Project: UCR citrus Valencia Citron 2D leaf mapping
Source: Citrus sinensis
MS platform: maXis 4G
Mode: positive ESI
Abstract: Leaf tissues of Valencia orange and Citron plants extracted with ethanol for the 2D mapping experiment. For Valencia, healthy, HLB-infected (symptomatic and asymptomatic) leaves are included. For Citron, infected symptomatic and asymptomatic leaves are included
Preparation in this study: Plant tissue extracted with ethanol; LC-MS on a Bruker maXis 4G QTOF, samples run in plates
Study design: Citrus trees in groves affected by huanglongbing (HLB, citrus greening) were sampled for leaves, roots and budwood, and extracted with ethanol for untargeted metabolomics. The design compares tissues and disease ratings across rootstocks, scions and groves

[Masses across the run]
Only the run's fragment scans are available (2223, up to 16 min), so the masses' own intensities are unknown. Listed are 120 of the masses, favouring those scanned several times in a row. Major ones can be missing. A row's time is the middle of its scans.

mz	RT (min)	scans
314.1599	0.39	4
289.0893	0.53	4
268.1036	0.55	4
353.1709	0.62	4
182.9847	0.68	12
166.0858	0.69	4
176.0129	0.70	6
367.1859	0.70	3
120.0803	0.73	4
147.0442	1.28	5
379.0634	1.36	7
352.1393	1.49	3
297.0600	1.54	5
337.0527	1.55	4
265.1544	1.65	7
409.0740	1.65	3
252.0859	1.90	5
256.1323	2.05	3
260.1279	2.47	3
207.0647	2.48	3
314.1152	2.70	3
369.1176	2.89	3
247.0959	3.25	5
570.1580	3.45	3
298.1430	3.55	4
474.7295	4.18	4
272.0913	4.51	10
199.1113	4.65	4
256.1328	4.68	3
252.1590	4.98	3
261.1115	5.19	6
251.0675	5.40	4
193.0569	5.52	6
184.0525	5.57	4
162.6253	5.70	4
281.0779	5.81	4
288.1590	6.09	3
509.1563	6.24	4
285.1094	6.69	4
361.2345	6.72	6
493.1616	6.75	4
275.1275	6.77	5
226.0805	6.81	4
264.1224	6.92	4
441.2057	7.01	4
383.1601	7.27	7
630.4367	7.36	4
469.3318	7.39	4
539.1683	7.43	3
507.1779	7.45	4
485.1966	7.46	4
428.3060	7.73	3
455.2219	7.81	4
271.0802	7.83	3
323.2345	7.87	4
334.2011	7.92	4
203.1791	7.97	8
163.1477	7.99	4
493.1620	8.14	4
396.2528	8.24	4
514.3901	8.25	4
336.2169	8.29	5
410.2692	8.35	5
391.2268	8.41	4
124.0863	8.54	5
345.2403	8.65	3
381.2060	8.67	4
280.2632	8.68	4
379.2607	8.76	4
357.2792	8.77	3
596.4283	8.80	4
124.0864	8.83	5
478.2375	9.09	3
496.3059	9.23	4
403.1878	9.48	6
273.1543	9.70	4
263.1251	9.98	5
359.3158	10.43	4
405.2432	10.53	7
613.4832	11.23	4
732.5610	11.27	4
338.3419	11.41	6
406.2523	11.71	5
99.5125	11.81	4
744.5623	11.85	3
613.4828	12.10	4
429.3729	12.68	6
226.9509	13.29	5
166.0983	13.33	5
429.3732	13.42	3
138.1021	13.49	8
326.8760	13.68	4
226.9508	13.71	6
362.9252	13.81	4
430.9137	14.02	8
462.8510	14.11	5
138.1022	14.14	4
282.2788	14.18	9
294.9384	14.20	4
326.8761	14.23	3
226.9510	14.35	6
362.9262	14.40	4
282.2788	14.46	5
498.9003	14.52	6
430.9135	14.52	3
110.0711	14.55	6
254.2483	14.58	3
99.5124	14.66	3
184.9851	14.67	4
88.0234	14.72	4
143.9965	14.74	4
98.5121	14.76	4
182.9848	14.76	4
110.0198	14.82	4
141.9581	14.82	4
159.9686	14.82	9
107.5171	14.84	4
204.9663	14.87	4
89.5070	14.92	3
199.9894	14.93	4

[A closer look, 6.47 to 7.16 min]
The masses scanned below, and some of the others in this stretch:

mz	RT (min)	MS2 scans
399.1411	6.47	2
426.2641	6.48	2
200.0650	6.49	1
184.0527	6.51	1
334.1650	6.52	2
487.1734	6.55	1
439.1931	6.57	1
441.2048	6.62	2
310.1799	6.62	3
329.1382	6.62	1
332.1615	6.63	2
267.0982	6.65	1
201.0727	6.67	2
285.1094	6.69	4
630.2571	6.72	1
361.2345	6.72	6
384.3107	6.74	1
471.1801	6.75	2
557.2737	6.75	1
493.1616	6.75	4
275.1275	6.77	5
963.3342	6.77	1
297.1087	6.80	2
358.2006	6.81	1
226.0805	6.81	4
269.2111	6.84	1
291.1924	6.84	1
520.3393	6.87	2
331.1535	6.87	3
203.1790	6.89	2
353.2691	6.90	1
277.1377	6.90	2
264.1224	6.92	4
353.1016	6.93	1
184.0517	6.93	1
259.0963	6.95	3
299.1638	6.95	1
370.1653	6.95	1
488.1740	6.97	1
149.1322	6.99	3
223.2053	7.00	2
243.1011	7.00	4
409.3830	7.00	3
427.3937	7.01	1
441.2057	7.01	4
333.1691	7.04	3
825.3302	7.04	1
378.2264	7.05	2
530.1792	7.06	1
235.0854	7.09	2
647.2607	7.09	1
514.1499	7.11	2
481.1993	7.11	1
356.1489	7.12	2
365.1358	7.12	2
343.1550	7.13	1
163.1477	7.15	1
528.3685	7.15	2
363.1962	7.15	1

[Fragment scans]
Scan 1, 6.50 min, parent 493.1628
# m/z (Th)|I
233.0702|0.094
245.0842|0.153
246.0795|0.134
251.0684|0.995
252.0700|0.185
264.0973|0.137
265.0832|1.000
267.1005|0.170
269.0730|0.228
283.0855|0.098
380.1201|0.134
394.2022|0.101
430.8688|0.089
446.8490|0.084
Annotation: Ion C29H26NaO6+, likely [M+Na]+ of C29H26O6; structure open. This scan alone may not settle the call.

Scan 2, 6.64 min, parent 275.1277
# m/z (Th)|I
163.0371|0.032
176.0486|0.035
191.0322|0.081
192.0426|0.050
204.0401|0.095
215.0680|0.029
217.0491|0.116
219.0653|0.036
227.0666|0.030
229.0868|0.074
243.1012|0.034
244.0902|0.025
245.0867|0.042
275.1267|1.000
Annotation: Ion C16H19O4+, likely [M+H]+ of C16H18O4; structure open.

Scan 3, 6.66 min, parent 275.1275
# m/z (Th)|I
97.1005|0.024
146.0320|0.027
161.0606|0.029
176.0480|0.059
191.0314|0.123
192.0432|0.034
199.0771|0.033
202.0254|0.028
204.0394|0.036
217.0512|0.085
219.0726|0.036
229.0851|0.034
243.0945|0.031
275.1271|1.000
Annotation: The ion is C16H19O4+. This scan alone may not settle the call.

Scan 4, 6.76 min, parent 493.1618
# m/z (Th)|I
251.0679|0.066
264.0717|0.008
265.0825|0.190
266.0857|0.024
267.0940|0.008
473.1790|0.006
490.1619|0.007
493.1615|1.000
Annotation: Ion C29H26NaO6+, likely [M+Na]+ of C29H26O6; structure open. Likely class: Coumarins and derivatives.

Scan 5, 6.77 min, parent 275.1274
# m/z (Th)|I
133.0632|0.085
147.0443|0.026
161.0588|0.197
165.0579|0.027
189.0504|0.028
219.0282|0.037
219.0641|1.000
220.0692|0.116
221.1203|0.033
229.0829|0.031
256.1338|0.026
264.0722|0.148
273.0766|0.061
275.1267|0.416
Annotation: Ion C16H19O4+, likely [M+H]+ of C16H18O4; structure open. This scan alone may not settle the call.
Possible structures for C16H18O4 [M+H]+ (probability): Coumurrayin, COc1cc(OC)c2ccc(=O)oc2c1CC=C(C)C, p=25%; COc1ccc2oc(=O)c(CC=C(C)C)c(O)c2c1C, p=3%; other, p=72%

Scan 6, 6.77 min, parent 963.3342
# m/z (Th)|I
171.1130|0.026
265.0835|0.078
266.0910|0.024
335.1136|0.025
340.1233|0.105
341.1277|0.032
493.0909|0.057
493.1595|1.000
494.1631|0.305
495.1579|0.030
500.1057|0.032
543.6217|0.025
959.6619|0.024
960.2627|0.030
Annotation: This mass peaks at the same time as that of scan 1, and together they fit one molecule, C29H26O6, as [M+Na]+ there and [2M+Na]+ here. So this ion is probably C58H52NaO12+.

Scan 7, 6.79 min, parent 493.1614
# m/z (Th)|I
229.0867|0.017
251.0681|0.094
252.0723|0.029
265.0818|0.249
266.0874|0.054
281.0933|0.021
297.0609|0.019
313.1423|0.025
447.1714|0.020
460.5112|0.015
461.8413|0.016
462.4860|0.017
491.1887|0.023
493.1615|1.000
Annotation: Ion C29H26NaO6+, likely [M+Na]+ of C29H26O6; structure open. This scan alone may not settle the call.

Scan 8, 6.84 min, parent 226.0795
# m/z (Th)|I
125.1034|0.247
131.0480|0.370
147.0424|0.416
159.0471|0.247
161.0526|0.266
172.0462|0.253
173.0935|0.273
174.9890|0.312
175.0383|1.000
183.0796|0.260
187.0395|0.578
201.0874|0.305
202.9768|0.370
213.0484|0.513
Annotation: Unknown.

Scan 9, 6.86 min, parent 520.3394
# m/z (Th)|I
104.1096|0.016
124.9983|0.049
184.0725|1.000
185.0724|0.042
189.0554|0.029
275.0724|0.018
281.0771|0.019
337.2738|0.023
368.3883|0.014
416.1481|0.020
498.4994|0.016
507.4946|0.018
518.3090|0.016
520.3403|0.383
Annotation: Ion C26H51NO7P+, likely [M+H]+ of C26H50NO7P; structure open. Likely class: Glycerophospholipids.

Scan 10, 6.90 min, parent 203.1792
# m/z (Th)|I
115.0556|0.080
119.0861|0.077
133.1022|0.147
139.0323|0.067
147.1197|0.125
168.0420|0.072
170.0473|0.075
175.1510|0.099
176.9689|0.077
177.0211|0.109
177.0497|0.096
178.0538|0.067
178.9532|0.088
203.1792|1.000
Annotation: The ion is C15H23+. This scan alone may not settle the call.

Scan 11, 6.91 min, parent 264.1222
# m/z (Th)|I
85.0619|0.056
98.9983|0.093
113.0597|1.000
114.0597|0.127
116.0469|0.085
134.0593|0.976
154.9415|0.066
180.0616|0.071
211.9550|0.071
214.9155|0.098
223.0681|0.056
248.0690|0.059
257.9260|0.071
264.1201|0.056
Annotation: Ion C14H18NO4+, likely [M+H]+ of C14H17NO4; structure open. This scan alone may not settle the call.

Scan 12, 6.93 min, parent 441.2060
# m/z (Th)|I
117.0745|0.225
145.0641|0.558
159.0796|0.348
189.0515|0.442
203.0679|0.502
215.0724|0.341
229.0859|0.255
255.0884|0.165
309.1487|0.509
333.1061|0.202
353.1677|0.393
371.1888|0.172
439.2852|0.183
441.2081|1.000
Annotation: Not annotated.

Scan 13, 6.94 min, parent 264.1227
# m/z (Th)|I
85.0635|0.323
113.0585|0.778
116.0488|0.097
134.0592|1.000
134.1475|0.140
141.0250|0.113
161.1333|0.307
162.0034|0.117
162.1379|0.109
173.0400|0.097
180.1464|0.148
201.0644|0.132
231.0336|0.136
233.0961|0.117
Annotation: Ion C14H18NO4+, likely [M+H]+ of C14H17NO4; structure open.

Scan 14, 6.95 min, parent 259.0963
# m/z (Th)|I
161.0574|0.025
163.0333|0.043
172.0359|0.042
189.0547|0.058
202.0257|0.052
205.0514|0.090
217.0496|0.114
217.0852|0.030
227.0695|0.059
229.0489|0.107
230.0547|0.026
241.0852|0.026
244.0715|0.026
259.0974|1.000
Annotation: Assigned product ions: 229.0489 C13H9O4+, 227.0695 C14H11O3+, 217.0496 C12H9O4+, 189.0547 C11H9O3+. Ion C15H15O4+, likely [M+H]+ of C15H14O4; structure open.

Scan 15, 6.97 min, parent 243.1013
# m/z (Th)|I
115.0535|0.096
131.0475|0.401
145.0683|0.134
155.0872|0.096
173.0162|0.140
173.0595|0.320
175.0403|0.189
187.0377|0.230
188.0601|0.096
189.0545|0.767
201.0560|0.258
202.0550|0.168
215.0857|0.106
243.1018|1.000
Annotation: The ion is C15H15O3+. This scan alone may not settle the call.

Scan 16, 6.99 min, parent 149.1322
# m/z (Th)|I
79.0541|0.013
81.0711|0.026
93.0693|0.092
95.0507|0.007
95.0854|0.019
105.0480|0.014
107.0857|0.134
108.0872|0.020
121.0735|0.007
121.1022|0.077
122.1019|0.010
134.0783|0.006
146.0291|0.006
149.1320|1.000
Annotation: The ion is C11H17+. This scan alone may not settle the call.
Possible structures for C11H18O [M+H-H2O]+ (probability): 2-(4-methylcyclohex-3-en-1-yl)but-3-en-2-ol, C=CC(C)(O)C1CC=C(C)CC1, p=21%; Nopol, CC1(C)C2CC=C(CCO)C1C2, p=19%; 2,5,5-trimethyl-6-methylidenebicyclo[2.2.1]heptan-2-ol, C=C1C2CC(CC2(C)O)C1(C)C, p=13%; other, p=47%

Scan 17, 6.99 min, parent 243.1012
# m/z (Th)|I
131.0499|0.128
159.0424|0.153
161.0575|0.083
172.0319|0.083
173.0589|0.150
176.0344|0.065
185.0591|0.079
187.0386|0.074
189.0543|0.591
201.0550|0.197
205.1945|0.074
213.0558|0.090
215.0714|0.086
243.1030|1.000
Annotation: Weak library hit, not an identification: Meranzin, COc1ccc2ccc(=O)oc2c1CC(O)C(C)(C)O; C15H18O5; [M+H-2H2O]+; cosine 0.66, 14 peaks. Candidate ion formulas, none certain: C15H15O3+ 0.80. Precursor loses C3H6 to 201.0550, C4H8 to 187.0386.

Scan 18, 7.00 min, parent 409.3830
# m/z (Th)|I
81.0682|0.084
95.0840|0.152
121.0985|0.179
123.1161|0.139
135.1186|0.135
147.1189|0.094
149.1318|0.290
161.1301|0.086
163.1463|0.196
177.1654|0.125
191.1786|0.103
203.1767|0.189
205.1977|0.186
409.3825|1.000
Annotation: The ion is C30H49+. This scan alone may not settle the call.

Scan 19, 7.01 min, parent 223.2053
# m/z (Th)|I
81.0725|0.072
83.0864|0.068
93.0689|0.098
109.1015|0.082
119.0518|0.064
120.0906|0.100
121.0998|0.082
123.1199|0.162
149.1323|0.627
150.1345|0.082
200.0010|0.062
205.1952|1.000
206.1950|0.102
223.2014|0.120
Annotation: The ion is C15H27O+. This scan alone may not settle the call.
Possible structures for C15H26O [M+H]+ (probability): Bisabolol, CC(C)=CCCC(C)(O)C1CC=C(C)CC1, p=26%; Caryolan-1-ol, CC12CCCC(O)(C1)C1CC(C)(C)C1CC2, p=7%; other, p=67%

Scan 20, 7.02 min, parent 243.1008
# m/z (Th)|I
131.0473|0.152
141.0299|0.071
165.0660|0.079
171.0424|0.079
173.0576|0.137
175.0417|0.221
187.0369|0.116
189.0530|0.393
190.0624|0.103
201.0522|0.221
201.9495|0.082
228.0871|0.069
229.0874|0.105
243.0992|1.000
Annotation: The ion is C15H15O3+.

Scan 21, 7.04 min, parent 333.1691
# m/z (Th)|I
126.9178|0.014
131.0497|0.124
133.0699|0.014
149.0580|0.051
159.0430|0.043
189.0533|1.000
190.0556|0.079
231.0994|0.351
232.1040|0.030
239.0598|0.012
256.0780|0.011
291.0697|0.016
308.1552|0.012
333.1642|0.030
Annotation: Ion formula probably C19H25O5+. This ion alone may not settle the call.

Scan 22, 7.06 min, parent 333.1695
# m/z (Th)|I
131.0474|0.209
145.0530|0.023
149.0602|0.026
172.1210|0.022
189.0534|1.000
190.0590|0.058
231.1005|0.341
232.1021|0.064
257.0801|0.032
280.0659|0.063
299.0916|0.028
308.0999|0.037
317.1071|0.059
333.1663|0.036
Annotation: Ion formula probably C19H25O5+. This ion alone may not settle the call.

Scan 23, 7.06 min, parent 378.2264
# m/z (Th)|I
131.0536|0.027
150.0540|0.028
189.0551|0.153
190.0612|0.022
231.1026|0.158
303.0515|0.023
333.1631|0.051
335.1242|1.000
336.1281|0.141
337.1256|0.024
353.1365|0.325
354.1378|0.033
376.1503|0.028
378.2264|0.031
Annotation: Ion formula probably C21H32NO5+. This scan alone may not settle the call. Some main peaks are unassigned, so the spectrum may be mixed.

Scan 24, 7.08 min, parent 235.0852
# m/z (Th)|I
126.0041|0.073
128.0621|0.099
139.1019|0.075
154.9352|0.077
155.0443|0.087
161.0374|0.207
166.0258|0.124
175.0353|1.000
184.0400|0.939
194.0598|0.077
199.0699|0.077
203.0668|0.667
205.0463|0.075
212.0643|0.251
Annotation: No annotation.

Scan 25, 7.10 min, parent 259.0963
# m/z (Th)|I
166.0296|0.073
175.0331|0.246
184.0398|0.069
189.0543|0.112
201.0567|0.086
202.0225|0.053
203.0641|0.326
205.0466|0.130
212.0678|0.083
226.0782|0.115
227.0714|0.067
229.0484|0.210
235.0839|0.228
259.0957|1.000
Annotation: Assigned ions: 229.0484 C13H9O4+, 189.0543 C11H9O3+. Ion C15H15O4+, likely [M+H]+ of C15H14O4; structure open.

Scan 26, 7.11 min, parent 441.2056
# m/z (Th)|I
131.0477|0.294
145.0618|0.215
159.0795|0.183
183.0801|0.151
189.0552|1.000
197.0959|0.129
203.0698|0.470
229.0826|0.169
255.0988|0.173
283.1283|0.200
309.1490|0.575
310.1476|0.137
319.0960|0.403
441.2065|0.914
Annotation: Probably not a sample metabolite as such: calcium adduct ion, CaC17H39NO7S+.

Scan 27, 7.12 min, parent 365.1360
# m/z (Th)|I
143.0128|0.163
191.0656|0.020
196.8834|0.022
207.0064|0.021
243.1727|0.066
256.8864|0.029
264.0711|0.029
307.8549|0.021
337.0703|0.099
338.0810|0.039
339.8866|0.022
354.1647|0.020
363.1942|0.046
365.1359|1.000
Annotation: The ion is C20H22NaO5+. This ion alone may not settle the call.

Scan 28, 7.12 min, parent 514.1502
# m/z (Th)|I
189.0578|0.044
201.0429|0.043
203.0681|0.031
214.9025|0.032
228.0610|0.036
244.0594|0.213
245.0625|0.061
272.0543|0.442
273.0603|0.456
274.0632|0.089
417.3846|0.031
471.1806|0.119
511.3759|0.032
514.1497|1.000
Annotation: Ion formula probably C29H24NO8+.
Possible structures for C29H23NO8 [M+H]+ (probability): COc1ccc2ccc(=O)oc2c1C=CC1(C)COc2c(ccc3c(=O)c4c(O)cc(O)cc4n(C)c23)O1 (in silico), p=12%; other, p=88%

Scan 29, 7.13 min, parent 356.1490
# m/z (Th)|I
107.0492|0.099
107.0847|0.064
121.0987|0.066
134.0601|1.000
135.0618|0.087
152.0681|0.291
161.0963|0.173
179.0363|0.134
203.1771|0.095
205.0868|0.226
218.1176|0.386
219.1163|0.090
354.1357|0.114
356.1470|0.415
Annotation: Ion C20H22NO5+, likely [M+H]+ of C20H21NO5; structure open.

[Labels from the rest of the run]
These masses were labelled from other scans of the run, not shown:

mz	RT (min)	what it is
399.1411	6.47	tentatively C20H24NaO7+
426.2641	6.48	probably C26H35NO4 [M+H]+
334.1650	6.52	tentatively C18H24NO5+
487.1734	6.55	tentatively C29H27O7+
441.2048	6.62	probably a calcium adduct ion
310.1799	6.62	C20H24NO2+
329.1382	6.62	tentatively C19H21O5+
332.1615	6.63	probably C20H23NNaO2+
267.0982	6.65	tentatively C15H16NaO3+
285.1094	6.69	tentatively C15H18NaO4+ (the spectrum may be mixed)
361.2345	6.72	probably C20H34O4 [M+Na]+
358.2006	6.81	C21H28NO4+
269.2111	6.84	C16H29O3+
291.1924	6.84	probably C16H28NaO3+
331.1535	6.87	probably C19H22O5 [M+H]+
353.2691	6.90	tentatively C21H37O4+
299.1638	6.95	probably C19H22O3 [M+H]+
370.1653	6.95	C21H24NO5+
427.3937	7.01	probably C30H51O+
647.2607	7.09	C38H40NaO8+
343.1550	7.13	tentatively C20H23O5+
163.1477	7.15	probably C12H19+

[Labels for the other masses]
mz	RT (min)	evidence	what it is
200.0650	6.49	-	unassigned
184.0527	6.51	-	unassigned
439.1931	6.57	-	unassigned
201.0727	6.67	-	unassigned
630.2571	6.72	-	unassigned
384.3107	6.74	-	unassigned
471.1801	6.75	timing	probably [M+H]+ of the molecule that gives 493.1616 (C29H26O6)
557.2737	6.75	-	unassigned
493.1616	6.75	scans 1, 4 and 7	probably C29H26O6 [M+Na]+
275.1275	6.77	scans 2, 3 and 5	probably C16H18O4 [M+H]+
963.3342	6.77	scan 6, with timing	probably [2M+Na]+ of the molecule that gives 493.1616 (C29H26O6)
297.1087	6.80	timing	probably [M+Na]+ of the molecule that gives 275.1275 (C16H18O4)
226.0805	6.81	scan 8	unassigned
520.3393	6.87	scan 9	probably C26H50NO7P [M+H]+
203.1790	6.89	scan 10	probably C15H23+
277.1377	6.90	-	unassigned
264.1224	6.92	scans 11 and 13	probably C14H17NO4 [M+H]+
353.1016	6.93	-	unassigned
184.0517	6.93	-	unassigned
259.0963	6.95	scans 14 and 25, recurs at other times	probably C15H14O4 [M+H]+ (perhaps background, or a peak's tail)
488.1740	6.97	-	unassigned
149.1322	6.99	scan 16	probably C11H17+
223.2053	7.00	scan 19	probably C15H27O+
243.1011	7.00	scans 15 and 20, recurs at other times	probably C15H15O3+ (perhaps background, or a peak's tail)
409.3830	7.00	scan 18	probably C30H49+
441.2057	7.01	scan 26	probably a calcium adduct ion
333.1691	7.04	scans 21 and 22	tentatively C19H25O5+
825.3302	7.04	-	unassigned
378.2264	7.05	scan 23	tentatively C21H32NO5+ (the spectrum may be mixed)
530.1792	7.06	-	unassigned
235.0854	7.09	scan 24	unassigned
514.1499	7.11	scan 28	tentatively C29H24NO8+
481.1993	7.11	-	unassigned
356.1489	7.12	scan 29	probably C20H21NO5 [M+H]+
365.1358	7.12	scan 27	probably C20H22NaO5+
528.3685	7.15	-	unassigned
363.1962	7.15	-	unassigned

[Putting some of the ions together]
- At 6.75 min, 3 masses probably come from one molecule, C29H26O6: 493.1616 [M+Na]+, 471.1801 [M+H]+ and 963.3342 [2M+Na]+.
- At 6.77 min, 2 masses probably come from one molecule, C16H18O4: 275.1275 [M+H]+ and 297.1087 [M+Na]+.